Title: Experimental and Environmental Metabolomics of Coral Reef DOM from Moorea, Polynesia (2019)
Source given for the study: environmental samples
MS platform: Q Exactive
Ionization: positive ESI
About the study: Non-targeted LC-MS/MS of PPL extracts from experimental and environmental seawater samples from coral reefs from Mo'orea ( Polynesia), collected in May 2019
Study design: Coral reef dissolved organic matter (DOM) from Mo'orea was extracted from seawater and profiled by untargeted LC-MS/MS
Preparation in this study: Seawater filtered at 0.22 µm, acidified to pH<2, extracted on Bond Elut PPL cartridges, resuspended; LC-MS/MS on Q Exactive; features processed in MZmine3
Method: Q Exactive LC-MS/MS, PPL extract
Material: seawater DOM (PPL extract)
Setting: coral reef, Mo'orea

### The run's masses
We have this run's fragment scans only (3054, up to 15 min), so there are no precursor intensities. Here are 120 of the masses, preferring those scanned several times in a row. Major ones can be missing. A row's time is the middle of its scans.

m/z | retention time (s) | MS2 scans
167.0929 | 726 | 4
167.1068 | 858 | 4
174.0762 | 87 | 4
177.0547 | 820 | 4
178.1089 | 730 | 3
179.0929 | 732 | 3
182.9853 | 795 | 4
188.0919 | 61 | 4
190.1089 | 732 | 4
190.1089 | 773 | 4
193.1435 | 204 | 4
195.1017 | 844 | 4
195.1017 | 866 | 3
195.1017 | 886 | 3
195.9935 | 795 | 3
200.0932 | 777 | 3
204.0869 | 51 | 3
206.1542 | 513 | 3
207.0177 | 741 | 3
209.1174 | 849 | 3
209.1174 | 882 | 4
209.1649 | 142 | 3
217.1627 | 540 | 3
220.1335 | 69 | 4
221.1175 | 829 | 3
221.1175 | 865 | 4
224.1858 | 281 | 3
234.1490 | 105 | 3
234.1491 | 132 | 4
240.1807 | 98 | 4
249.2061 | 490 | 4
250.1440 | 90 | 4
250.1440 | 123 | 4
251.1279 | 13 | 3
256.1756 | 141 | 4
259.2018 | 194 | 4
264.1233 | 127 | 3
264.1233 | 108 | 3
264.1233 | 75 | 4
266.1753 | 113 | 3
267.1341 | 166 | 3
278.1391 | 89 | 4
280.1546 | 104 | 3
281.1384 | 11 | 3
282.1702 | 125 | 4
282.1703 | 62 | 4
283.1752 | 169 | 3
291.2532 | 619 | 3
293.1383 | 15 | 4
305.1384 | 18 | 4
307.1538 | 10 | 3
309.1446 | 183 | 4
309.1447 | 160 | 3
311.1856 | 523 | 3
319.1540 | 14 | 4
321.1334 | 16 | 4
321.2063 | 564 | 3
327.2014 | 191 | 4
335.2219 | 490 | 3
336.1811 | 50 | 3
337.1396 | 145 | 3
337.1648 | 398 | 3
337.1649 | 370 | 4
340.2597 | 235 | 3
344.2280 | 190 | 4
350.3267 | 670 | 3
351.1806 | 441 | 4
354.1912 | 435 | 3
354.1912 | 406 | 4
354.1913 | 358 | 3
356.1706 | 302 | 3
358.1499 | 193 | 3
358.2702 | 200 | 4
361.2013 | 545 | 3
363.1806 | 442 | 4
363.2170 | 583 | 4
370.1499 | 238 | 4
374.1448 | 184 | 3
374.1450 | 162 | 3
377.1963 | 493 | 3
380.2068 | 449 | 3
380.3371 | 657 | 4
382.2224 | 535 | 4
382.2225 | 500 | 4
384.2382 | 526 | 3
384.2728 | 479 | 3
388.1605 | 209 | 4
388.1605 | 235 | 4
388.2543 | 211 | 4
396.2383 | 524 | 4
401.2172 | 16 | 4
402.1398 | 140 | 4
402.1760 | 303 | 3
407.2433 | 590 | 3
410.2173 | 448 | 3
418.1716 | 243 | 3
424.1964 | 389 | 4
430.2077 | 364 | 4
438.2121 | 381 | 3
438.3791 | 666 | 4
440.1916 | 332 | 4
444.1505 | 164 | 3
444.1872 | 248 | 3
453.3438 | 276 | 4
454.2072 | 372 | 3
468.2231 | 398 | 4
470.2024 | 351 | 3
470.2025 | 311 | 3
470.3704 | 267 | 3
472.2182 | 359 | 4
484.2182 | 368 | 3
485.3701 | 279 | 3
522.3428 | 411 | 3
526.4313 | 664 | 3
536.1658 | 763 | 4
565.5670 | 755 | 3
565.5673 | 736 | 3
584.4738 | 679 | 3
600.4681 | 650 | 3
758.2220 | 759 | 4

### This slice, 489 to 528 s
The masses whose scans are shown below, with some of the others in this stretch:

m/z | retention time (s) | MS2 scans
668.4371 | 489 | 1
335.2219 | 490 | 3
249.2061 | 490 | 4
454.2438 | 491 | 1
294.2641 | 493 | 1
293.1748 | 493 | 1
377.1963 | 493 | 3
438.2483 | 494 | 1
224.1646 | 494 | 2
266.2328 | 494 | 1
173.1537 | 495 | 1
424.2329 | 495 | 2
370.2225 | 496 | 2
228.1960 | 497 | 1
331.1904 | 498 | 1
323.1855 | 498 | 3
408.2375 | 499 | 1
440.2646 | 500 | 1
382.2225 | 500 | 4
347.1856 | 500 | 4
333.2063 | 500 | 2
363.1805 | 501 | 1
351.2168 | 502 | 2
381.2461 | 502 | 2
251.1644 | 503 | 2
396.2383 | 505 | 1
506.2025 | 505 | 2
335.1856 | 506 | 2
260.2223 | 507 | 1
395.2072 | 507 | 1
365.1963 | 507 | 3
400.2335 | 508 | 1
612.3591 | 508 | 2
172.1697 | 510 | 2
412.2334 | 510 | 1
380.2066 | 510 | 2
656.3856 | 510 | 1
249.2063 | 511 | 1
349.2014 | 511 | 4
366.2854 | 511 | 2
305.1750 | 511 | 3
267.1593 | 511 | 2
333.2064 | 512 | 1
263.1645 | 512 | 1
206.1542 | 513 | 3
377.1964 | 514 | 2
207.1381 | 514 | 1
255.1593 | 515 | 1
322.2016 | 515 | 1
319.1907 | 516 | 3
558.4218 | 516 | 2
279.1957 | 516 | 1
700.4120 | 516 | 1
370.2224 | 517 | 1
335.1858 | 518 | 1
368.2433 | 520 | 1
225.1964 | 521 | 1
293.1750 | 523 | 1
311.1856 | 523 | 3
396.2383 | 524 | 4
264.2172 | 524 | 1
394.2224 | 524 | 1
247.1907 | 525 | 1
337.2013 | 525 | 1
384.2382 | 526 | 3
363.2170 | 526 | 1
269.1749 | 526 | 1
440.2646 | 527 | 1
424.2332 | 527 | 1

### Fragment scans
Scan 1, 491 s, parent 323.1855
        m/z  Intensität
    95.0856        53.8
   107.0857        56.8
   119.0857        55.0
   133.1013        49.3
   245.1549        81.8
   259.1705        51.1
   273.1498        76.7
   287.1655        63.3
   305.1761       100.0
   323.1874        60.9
C18H27O5+; most likely C18H26O5 as [M+H]+. No structure assigned. Confidence 0.89.
Annotated peaks:
  95.0856 C7H11+
  107.0857 C8H11+
  119.0857 C9H11+
  133.1013 C10H13+
  273.1498 C17H21O3+
  287.1655 C18H23O3+ (2 H2O lost)
  305.1761 C18H25O4+ (H2O lost)
  323.1874 C18H27O5+ (precursor)

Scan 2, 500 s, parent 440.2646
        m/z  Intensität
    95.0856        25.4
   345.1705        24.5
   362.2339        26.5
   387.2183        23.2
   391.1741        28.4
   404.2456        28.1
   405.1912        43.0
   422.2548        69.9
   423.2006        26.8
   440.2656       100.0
Best ion formula, uncertain: C23H38NO7+. Confidence 0.80.
Annotated peaks:
  95.0856 C7H11+
  345.1705 C20H25O5+
  362.2339 C21H32NO4+ (C2H6O3 lost)
  387.2183 C23H31O5+ (2 H2O + NH3 lost)
  422.2548 C23H36NO6+ (H2O lost)
  440.2656 C23H38NO7+ (precursor)

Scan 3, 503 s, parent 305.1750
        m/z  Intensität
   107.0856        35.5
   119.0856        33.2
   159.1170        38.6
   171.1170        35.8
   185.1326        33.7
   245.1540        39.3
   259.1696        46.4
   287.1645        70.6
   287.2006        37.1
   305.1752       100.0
Composition C18H25O4+; not identified further. Confidence 1.00.
Annotated peaks:
  107.0856 C8H11+
  119.0856 C9H11+
  159.1170 C12H15+
  171.1170 C13H15+
  185.1326 C14H17+
  245.1540 C16H21O2+ (C2H4O2 lost)
  259.1696 C17H23O2+ (CH2O2 lost)
  287.1645 C18H23O3+ (H2O lost)
  305.1752 C18H25O4+ (precursor)

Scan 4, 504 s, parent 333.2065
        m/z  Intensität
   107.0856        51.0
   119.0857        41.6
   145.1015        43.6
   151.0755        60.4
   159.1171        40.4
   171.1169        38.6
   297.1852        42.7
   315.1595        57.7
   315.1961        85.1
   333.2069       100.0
Composition C20H29O4+; not identified further. Confidence 1.00.
Annotated peaks:
  107.0856 C8H11+
  119.0857 C9H11+
  145.1015 C11H13+
  151.0755 C9H11O2+
  159.1171 C12H15+
  171.1169 C13H15+
  297.1852 C20H25O2+ (2 H2O lost)
  315.1961 C20H27O3+ (H2O lost)
  333.2069 C20H29O4+ (precursor)

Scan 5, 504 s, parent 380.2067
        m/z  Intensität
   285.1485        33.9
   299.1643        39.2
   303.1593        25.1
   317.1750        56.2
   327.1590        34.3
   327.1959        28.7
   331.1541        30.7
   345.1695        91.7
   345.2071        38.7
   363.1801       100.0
C20H30NO6+; most likely C20H26O6 as [M+NH4]+. No structure assigned. Confidence 0.96.
Annotated peaks:
  285.1485 C18H21O3+
  299.1643 C19H23O3+
  303.1593 C18H23O4+ (C2H7NO2 lost)
  317.1750 C19H25O4+ (CH5NO2 lost)
  327.1590 C20H23O4+ (2 H2O + NH3 lost)
  331.1541 C19H23O5+
  345.1695 C20H25O5+ (H2O + NH3 lost)
  363.1801 C20H27O6+ (NH3 lost)

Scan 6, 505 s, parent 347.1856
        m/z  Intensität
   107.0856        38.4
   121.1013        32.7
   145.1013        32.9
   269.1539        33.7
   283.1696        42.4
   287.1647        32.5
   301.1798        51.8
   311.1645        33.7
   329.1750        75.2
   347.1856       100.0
Composition C20H27O5+; not identified further. Confidence 1.00.
Annotated peaks:
  107.0856 C8H11+
  121.1013 C9H13+
  145.1013 C11H13+
  269.1539 C18H21O2+ (C2H6O3 lost)
  283.1696 C19H23O2+ (CH2O2 + H2O lost)
  287.1647 C18H23O3+ (C2H4O2 lost)
  301.1798 C19H25O3+ (CH2O2 lost)
  311.1645 C20H23O3+ (2 H2O lost)
  329.1750 C20H25O4+ (H2O lost)
  347.1856 C20H27O5+ (precursor)

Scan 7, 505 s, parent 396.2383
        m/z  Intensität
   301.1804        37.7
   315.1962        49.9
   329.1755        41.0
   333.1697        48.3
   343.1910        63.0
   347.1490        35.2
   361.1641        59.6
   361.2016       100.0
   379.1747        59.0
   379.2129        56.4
C21H34NO6+; most likely C21H30O6 as [M+NH4]+. No structure assigned. Confidence 0.99.
Annotated peaks:
  301.1804 C19H25O3+
  315.1962 C20H27O3+
  329.1755 C20H25O4+
  333.1697 C19H25O5+
  343.1910 C21H27O4+ (2 H2O + NH3 lost)
  361.2016 C21H29O5+ (H2O + NH3 lost)
  379.2129 C21H31O6+ (NH3 lost)

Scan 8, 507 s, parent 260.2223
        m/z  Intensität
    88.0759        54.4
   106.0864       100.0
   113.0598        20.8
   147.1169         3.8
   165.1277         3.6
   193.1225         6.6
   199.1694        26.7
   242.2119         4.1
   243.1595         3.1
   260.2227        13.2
Tentatively N,N-bis(2-hydroxyethyl)decanamide, CCCCCCCCCC(=O)N(CCO)CCO (C14H29NO3, [M+H]+). Confidence 0.57.
Annotated peaks:
  88.0759 C4H10NO+
  106.0864 C4H12NO2+
  113.0598 C6H9O2+
  199.1694 C12H23O2+ (C2H7NO lost)
  242.2119 C14H28NO2+ (H2O lost)
  260.2227 C14H30NO3+ (precursor)
Structure candidates for C14H29NO3 [M+H]+, most likely first:
  N,N-bis(2-hydroxyethyl)decanamide, CCCCCCCCCC(=O)N(CCO)CCO, p=0.57
  something else, p=0.43

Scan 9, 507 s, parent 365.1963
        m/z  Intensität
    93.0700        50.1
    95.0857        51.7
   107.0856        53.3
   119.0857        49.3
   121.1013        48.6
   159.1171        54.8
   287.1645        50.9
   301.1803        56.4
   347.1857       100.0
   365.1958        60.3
Composition C20H29O6+; not identified further. Confidence 1.00.
Annotated peaks:
  93.0700 C7H9+
  95.0857 C7H11+
  107.0856 C8H11+
  119.0857 C9H11+
  121.1013 C9H13+
  159.1171 C12H15+
  287.1645 C18H23O3+ (C2H6O3 lost)
  301.1803 C19H25O3+ (CH2O2 + H2O lost)
  347.1857 C20H27O5+ (H2O lost)
  365.1958 C20H29O6+ (precursor)

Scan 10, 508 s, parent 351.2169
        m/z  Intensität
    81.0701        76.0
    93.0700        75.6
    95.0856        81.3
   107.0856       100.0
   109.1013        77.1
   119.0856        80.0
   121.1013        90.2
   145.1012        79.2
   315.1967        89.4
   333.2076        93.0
Composition C20H31O5+; not identified further. Confidence 1.00.
Annotated peaks:
  81.0701 C6H9+
  93.0700 C7H9+
  95.0856 C7H11+
  107.0856 C8H11+
  109.1013 C8H13+
  119.0856 C9H11+
  121.1013 C9H13+
  145.1012 C11H13+
  315.1967 C20H27O3+ (2 H2O lost)
  333.2076 C20H29O4+ (H2O lost)

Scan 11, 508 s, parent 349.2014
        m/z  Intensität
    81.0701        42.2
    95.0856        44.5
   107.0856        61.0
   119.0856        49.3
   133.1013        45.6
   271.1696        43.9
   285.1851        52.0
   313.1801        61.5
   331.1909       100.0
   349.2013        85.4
Composition C20H29O5+; not identified further. Confidence 1.00.
Annotated peaks:
  81.0701 C6H9+
  95.0856 C7H11+
  107.0856 C8H11+
  119.0856 C9H11+
  133.1013 C10H13+
  271.1696 C18H23O2+ (C2H6O3 lost)
  285.1851 C19H25O2+ (CH2O2 + H2O lost)
  313.1801 C20H25O3+ (2 H2O lost)
  331.1909 C20H27O4+ (H2O lost)
  349.2013 C20H29O5+ (precursor)

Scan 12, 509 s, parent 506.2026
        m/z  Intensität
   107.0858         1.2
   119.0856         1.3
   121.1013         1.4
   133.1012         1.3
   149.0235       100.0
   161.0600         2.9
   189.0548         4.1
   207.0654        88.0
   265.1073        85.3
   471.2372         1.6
C25H32NO10+; most likely C25H28O10 as [M+NH4]+. No structure assigned. Confidence 0.96.
Annotated peaks:
  149.0235 C8H5O3+
  189.0548 C11H9O3+
  207.0654 C11H11O4+
  265.1073 C14H17O5+
Structure candidates for C25H28O10 [M+NH4]+, most likely first:
  CC(O)COC(=O)c1ccc(C(=O)OCC(C)OC(=O)c2ccc(C(=O)OCC(C)O)cc2)cc1, p=0.06
  CC(O)COC(=O)c1ccccc1C(=O)OCC(C)OC(=O)c1ccccc1C(=O)OCC(C)O (in silico), p=0.04
  something else, p=0.90

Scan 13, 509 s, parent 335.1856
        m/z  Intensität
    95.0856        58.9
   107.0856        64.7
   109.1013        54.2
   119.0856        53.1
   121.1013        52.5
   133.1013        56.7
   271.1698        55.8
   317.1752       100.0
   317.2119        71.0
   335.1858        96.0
Composition C19H27O5+; not identified further. Confidence 0.99.
Annotated peaks:
  95.0856 C7H11+
  107.0856 C8H11+
  109.1013 C8H13+
  119.0856 C9H11+
  121.1013 C9H13+
  133.1013 C10H13+
  271.1698 C18H23O2+ (CH2O2 + H2O lost)
  317.1752 C19H25O4+ (H2O lost)
  335.1858 C19H27O5+ (precursor)

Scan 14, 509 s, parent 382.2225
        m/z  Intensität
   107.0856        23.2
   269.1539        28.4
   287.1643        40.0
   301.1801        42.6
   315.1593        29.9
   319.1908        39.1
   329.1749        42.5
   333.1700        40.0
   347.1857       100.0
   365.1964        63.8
C20H32NO6+; most likely C20H28O6 as [M+NH4]+. No structure assigned. Confidence 0.98.
Annotated peaks:
  107.0856 C8H11+
  269.1539 C18H21O2+
  287.1643 C18H23O3+
  301.1801 C19H25O3+
  315.1593 C19H23O4+
  319.1908 C19H27O4+ (CH5NO2 lost)
  329.1749 C20H25O4+ (2 H2O + NH3 lost)
  333.1700 C19H25O5+
  347.1857 C20H27O5+ (H2O + NH3 lost)
  365.1964 C20H29O6+ (NH3 lost)

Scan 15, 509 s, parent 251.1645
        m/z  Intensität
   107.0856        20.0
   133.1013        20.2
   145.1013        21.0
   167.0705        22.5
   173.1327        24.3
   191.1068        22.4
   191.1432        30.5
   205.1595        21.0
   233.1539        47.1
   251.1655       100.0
C15H23O3+; most likely C15H22O3 as [M+H]+. No structure assigned. Confidence 0.96.
Annotated peaks:
  107.0856 C8H11+
  133.1013 C10H13+
  145.1013 C11H13+
  167.0705 C9H11O3+ (C6H12 lost)
  173.1327 C13H17+ (C2H6O3 lost)
  191.1068 C12H15O2+ (C3H8O lost)
  191.1432 C13H19O+ (C2H4O2 lost)
  205.1595 C14H21O+ (CH2O2 lost)
  233.1539 C15H21O2+ (H2O lost)
  251.1655 C15H23O3+ (precursor)

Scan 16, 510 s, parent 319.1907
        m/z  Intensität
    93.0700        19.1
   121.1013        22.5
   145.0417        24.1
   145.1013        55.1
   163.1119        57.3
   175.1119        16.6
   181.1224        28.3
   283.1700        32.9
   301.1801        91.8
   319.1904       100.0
Composition C19H27O4+; not identified further. Confidence 1.00.
Annotated peaks:
  93.0700 C7H9+
  121.1013 C9H13+
  145.1013 C11H13+
  163.1119 C11H15O+
  175.1119 C12H15O+
  181.1224 C11H17O2+
  283.1700 C19H23O2+ (2 H2O lost)
  301.1801 C19H25O3+ (H2O lost)
  319.1904 C19H27O4+ (precursor)

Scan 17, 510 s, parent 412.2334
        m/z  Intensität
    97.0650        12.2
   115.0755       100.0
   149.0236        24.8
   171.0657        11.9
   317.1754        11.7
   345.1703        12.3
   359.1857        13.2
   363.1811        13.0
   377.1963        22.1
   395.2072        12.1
Best ion formula, uncertain: C21H34NO7+. Confidence 0.72.
Annotated peaks:
  97.0650 C6H9O+
  115.0755 C6H11O2+
  149.0236 C8H5O3+
  171.0657 C8H11O4+
  317.1754 C19H25O4+
  345.1703 C20H25O5+
  359.1857 C21H27O5+ (2 H2O + NH3 lost)
  363.1811 C20H27O6+
  377.1963 C21H29O6+ (H2O + NH3 lost)
  395.2072 C21H31O7+ (NH3 lost)

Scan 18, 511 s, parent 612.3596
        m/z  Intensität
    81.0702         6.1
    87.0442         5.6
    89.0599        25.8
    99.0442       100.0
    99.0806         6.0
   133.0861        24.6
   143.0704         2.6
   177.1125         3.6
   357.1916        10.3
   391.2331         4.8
C28H54NO13+; most likely C28H50O13 as [M+NH4]+. No structure assigned. Confidence 0.97.
Annotated peaks:
  81.0702 C6H9+
  87.0442 C4H7O2+
  89.0599 C4H9O2+
  99.0442 C5H7O2+
  99.0806 C6H11O+
  133.0861 C6H13O3+
  391.2331 C19H35O8+

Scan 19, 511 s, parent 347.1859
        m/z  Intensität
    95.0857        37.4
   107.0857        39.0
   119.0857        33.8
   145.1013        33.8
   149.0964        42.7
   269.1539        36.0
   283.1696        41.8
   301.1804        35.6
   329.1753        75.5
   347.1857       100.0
Composition C20H27O5+; not identified further. Confidence 0.99.
Annotated peaks:
  95.0857 C7H11+
  107.0857 C8H11+
  119.0857 C9H11+
  145.1013 C11H13+
  149.0964 C10H13O+
  269.1539 C18H21O2+ (C2H6O3 lost)
  283.1696 C19H23O2+ (CH2O2 + H2O lost)
  301.1804 C19H25O3+ (CH2O2 lost)
  329.1753 C20H25O4+ (H2O lost)
  347.1857 C20H27O5+ (precursor)

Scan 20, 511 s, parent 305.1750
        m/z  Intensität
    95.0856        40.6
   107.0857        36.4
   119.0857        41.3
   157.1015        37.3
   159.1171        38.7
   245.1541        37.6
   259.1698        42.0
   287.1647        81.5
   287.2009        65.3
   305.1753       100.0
Composition C18H25O4+; not identified further. Confidence 1.00.
Annotated peaks:
  95.0856 C7H11+
  107.0857 C8H11+
  119.0857 C9H11+
  157.1015 C12H13+
  159.1171 C12H15+
  245.1541 C16H21O2+ (C2H4O2 lost)
  259.1698 C17H23O2+ (CH2O2 lost)
  287.1647 C18H23O3+ (H2O lost)
  305.1753 C18H25O4+ (precursor)

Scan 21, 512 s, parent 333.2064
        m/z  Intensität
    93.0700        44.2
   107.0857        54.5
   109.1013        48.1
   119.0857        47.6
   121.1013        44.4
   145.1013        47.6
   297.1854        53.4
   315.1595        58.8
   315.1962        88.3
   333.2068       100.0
Composition C20H29O4+; not identified further. Confidence 1.00.
Annotated peaks:
  93.0700 C7H9+
  107.0857 C8H11+
  109.1013 C8H13+
  119.0857 C9H11+
  121.1013 C9H13+
  145.1013 C11H13+
  297.1854 C20H25O2+ (2 H2O lost)
  315.1962 C20H27O3+ (H2O lost)
  333.2068 C20H29O4+ (precursor)

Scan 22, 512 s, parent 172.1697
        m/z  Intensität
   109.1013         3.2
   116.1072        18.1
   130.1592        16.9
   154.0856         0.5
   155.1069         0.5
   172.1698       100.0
C10H22NO+; most likely C10H21NO as [M+H]+. No structure assigned. Confidence 0.98.
Annotated peaks:
  109.1013 C8H13+
  116.1072 C6H14NO+ (C4H8 lost)
  130.1592 C8H20N+ (C2H2O lost)
  172.1698 C10H22NO+ (precursor)
Structure candidates for C10H21NO [M+H]+, most likely first:
  N,N-Dibutylacetamide, CCCCN(CCCC)C(C)=O, p=0.17
  something else, p=0.83

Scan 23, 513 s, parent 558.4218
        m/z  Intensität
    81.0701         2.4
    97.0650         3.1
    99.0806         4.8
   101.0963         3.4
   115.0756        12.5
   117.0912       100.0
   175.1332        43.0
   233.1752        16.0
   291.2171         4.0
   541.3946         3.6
Tentatively PPG (9), CC(O)COC(C)COC(C)COC(C)COC(C)COC(C)COC(C)COC(C)COC(C)CO (C27H56O10, [M+NH4]+). Confidence 0.66.
Annotated peaks:
  99.0806 C6H11O+
  115.0756 C6H11O2+
  117.0912 C6H13O2+
  175.1332 C9H19O3+
  233.1752 C12H25O4+
Structure candidates for C27H56O10 [M+NH4]+, most likely first:
  PPG (9), CC(O)COC(C)COC(C)COC(C)COC(C)COC(C)COC(C)COC(C)COC(C)CO, p=0.66
  something else, p=0.34

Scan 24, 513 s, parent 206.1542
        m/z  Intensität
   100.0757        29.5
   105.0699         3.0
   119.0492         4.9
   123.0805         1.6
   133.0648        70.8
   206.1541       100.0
C13H20NO+; most likely C13H19NO as [M+H]+. No structure assigned. Confidence 0.99.
Annotated peaks:
  100.0757 C5H10NO+
  105.0699 C8H9+
  119.0492 C8H7O+ (C5H13N lost)
  133.0648 C9H9O+ (C4H11N lost)
  206.1541 C13H20NO+ (precursor)

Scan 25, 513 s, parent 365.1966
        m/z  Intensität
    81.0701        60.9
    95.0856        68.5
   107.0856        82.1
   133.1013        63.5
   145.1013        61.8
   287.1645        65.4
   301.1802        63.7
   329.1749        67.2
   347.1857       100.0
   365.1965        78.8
C20H29O6+; most likely C20H28O6 as [M+H]+. No structure assigned. Confidence 0.92.
Annotated peaks:
  81.0701 C6H9+
  95.0856 C7H11+
  107.0856 C8H11+
  133.1013 C10H13+
  145.1013 C11H13+
  287.1645 C18H23O3+ (C2H6O3 lost)
  301.1802 C19H25O3+ (CH2O2 + H2O lost)
  329.1749 C20H25O4+ (2 H2O lost)
  347.1857 C20H27O5+ (H2O lost)
  365.1965 C20H29O6+ (precursor)

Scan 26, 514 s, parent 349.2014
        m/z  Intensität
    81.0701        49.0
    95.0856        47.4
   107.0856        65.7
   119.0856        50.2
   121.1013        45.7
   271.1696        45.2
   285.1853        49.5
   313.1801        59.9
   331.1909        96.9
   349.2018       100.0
Composition C20H29O5+; not identified further. Confidence 1.00.
Annotated peaks:
  81.0701 C6H9+
  95.0856 C7H11+
  107.0856 C8H11+
  119.0856 C9H11+
  121.1013 C9H13+
  271.1696 C18H23O2+ (C2H6O3 lost)
  285.1853 C19H25O2+ (CH2O2 + H2O lost)
  313.1801 C20H25O3+ (2 H2O lost)
  331.1909 C20H27O4+ (H2O lost)
  349.2018 C20H29O5+ (precursor)

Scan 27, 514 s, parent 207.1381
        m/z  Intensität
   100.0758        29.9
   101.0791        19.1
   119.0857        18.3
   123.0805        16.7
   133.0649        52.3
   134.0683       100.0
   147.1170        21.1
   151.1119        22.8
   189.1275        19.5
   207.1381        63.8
C13H19O2+; most likely C13H18O2 as [M+H]+. No structure assigned. Confidence 0.86.
Annotated peaks:
  119.0857 C9H11+ (C4H8O2 lost)
  123.0805 C8H11O+ (C5H8O lost)
  133.0649 C9H9O+ (C4H10O lost)
  147.1170 C11H15+ (C2H4O2 lost)
  151.1119 C10H15O+ (C3H4O lost)
  189.1275 C13H17O+ (H2O lost)
  207.1381 C13H19O2+ (precursor)

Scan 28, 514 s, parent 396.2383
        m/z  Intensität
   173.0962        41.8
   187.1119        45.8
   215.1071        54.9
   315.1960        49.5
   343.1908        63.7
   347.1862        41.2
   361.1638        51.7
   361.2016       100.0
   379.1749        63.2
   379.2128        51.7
C21H34NO6+; most likely C21H30O6 as [M+NH4]+. No structure assigned. Confidence 0.97.
Annotated peaks:
  173.0962 C12H13O+
  187.1119 C13H15O+
  215.1071 C14H15O2+
  315.1960 C20H27O3+
  343.1908 C21H27O4+ (2 H2O + NH3 lost)
  347.1862 C20H27O5+
  361.2016 C21H29O5+ (H2O + NH3 lost)
  379.2128 C21H31O6+ (NH3 lost)

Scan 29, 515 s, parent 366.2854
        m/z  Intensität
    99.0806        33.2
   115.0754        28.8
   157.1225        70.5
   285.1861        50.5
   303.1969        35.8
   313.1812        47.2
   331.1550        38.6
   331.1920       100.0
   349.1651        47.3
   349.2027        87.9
C18H40NO6+; most likely C18H36O6 as [M+NH4]+. No structure assigned. Some main peaks are unassigned, so the spectrum may be mixed.

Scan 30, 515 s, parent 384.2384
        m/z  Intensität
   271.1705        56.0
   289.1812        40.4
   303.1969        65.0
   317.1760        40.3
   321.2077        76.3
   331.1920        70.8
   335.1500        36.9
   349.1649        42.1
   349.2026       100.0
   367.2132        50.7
C20H34NO6+; most likely C20H30O6 as [M+NH4]+. No structure assigned. Confidence 0.95.
Annotated peaks:
  271.1705 C18H23O2+
  289.1812 C18H25O3+
  303.1969 C19H27O3+
  317.1760 C19H25O4+
  349.2026 C20H29O5+ (H2O + NH3 lost)
  367.2132 C20H31O6+ (NH3 lost)

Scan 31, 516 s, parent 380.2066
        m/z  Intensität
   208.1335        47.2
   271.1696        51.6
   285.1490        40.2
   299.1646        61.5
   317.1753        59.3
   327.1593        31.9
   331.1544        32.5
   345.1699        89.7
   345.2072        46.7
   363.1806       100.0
Composition C20H30NO6+; not identified further. Confidence 1.00.
Annotated peaks:
  208.1335 C12H18NO2+
  271.1696 C18H23O2+
  285.1490 C18H21O3+
  299.1646 C19H23O3+
  317.1753 C19H25O4+ (CH5NO2 lost)
  327.1593 C20H23O4+ (2 H2O + NH3 lost)
  331.1544 C19H23O5+
  345.1699 C20H25O5+ (H2O + NH3 lost)
  363.1806 C20H27O6+ (NH3 lost)

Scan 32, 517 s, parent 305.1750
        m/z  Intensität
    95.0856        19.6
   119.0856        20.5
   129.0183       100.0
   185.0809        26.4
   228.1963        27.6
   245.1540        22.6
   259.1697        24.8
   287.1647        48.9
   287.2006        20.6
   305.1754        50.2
Composition C18H25O4+; not identified further. Confidence 1.00.
Annotated peaks:
  95.0856 C7H11+
  119.0856 C9H11+
  129.0183 C5H5O4+
  185.0809 C9H13O4+
  245.1540 C16H21O2+ (C2H4O2 lost)
  259.1697 C17H23O2+ (CH2O2 lost)
  287.1647 C18H23O3+ (H2O lost)
  305.1754 C18H25O4+ (precursor)

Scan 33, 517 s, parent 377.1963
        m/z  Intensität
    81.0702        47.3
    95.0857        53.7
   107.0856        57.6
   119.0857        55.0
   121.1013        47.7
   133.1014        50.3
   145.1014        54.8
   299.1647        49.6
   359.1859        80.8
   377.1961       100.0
Composition C21H29O6+; not identified further. Confidence 1.00.
Annotated peaks:
  81.0702 C6H9+
  95.0857 C7H11+
  107.0856 C8H11+
  119.0857 C9H11+
  121.1013 C9H13+
  133.1014 C10H13+
  145.1014 C11H13+
  299.1647 C19H23O3+ (C2H6O3 lost)
  359.1859 C21H27O5+ (H2O lost)
  377.1961 C21H29O6+ (precursor)

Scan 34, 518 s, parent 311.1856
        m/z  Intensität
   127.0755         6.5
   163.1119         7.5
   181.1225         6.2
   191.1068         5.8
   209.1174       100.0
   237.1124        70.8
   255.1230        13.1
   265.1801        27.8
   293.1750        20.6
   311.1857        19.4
Composition C17H27O5+; not identified further. Confidence 0.94.
Annotated peaks:
  127.0755 C7H11O2+
  163.1119 C11H15O+
  181.1225 C11H17O2+
  191.1068 C12H15O2+
  209.1174 C12H17O3+
  237.1124 C13H17O4+ (C4H10O lost)
  255.1230 C13H19O5+ (C4H8 lost)
  265.1801 C16H25O3+ (CH2O2 lost)
  293.1750 C17H25O4+ (H2O lost)
  311.1857 C17H27O5+ (precursor)

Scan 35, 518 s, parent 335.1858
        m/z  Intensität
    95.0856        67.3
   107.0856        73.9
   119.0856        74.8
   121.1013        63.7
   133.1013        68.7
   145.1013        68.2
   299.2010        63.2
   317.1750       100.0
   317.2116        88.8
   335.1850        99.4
Composition C19H27O5+; not identified further. Confidence 1.00.
Annotated peaks:
  95.0856 C7H11+
  107.0856 C8H11+
  119.0856 C9H11+
  121.1013 C9H13+
  133.1013 C10H13+
  145.1013 C11H13+
  317.1750 C19H25O4+ (H2O lost)
  335.1850 C19H27O5+ (precursor)

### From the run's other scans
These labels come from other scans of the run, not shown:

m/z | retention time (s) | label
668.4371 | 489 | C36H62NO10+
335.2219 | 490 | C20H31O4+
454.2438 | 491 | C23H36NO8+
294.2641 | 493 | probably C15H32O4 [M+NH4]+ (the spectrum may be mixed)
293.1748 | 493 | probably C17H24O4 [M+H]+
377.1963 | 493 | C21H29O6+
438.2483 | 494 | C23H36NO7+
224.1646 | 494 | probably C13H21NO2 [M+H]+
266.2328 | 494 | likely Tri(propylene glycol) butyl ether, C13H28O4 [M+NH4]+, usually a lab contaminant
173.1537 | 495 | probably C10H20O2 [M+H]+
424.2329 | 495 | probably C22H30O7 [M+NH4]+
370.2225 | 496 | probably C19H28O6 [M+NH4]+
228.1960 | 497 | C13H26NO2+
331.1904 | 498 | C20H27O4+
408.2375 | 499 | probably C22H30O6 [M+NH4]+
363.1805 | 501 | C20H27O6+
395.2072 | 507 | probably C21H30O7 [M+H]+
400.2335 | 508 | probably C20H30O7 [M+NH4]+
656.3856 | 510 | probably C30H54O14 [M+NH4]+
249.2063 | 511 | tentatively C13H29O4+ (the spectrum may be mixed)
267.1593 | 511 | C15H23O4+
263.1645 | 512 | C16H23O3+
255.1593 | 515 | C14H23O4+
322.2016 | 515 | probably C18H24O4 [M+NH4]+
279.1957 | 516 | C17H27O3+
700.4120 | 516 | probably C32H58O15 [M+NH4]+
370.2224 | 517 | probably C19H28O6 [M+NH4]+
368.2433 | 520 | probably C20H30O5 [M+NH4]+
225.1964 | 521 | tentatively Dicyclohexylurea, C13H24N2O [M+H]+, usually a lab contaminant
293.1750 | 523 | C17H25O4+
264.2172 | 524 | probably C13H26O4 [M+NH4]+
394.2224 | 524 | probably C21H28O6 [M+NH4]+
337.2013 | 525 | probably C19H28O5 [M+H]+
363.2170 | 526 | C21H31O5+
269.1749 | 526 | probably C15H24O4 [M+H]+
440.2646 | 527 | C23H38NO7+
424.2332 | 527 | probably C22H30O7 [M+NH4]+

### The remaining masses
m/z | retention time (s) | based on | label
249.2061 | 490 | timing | probably [M+H]+ of the molecule that gives 266.2328 (likely Tri(propylene glycol) butyl ether), usually a lab contaminant
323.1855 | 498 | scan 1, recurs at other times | probably C18H26O5 [M+H]+ (perhaps background, or a peak's tail)
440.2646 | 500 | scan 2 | tentatively C23H38NO7+
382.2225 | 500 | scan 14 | probably C20H28O6 [M+NH4]+
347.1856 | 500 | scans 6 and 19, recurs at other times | C20H27O5+ (perhaps background, or a peak's tail)
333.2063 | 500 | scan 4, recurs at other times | C20H29O4+ (perhaps background, or a peak's tail)
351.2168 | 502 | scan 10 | C20H31O5+
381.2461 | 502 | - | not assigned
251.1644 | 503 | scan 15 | probably C15H22O3 [M+H]+
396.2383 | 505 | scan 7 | probably C21H30O6 [M+NH4]+
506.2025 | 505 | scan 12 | probably C25H28O10 [M+NH4]+
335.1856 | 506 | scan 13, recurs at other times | C19H27O5+ (perhaps background, or a peak's tail)
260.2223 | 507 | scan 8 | tentatively N,N-bis(2-hydroxyethyl)decanamide, C14H29NO3 [M+H]+, usually a lab contaminant
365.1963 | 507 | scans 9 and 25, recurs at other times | probably C20H28O6 [M+H]+ (perhaps background, or a peak's tail)
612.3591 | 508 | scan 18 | probably C28H50O13 [M+NH4]+
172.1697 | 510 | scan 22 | probably C10H21NO [M+H]+
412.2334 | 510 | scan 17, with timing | probably [M+NH4]+ of the molecule that gives 395.2072 (C21H30O7)
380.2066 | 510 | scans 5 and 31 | probably C20H26O6 [M+NH4]+
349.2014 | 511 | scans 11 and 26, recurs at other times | C20H29O5+ (perhaps background, or a peak's tail)
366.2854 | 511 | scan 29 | probably C18H36O6 [M+NH4]+ (the spectrum may be mixed)
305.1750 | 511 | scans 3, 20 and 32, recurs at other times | C18H25O4+ (perhaps background, or a peak's tail)
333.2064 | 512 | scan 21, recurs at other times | C20H29O4+ (perhaps background, or a peak's tail)
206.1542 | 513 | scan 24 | probably C13H19NO [M+H]+
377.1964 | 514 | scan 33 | C21H29O6+
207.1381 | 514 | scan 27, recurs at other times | probably C13H18O2 [M+H]+ (perhaps background, or a peak's tail)
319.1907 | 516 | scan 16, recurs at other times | C19H27O4+ (perhaps background, or a peak's tail)
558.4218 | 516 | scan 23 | tentatively PPG (9), C27H56O10 [M+NH4]+, usually a lab contaminant
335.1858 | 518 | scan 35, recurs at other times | C19H27O5+ (perhaps background, or a peak's tail)
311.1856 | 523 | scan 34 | C17H27O5+
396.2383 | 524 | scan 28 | probably C21H30O6 [M+NH4]+
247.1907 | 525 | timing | probably [M+H]+ of the molecule that gives 264.2172 (C13H26O4)
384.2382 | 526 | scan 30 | probably C20H30O6 [M+NH4]+

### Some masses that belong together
- At 494 s, 2 masses probably come from one molecule, likely Tri(propylene glycol) butyl ether (C13H28O4), usually a lab contaminant: 266.2328 [M+NH4]+ and 249.2061 [M+H]+.
- At 507 s, 2 masses probably come from one molecule, C21H30O7: 395.2072 [M+H]+ and 412.2334 [M+NH4]+.
- At 524 s, 2 masses probably come from one molecule, C13H26O4: 264.2172 [M+NH4]+ and 247.1907 [M+H]+.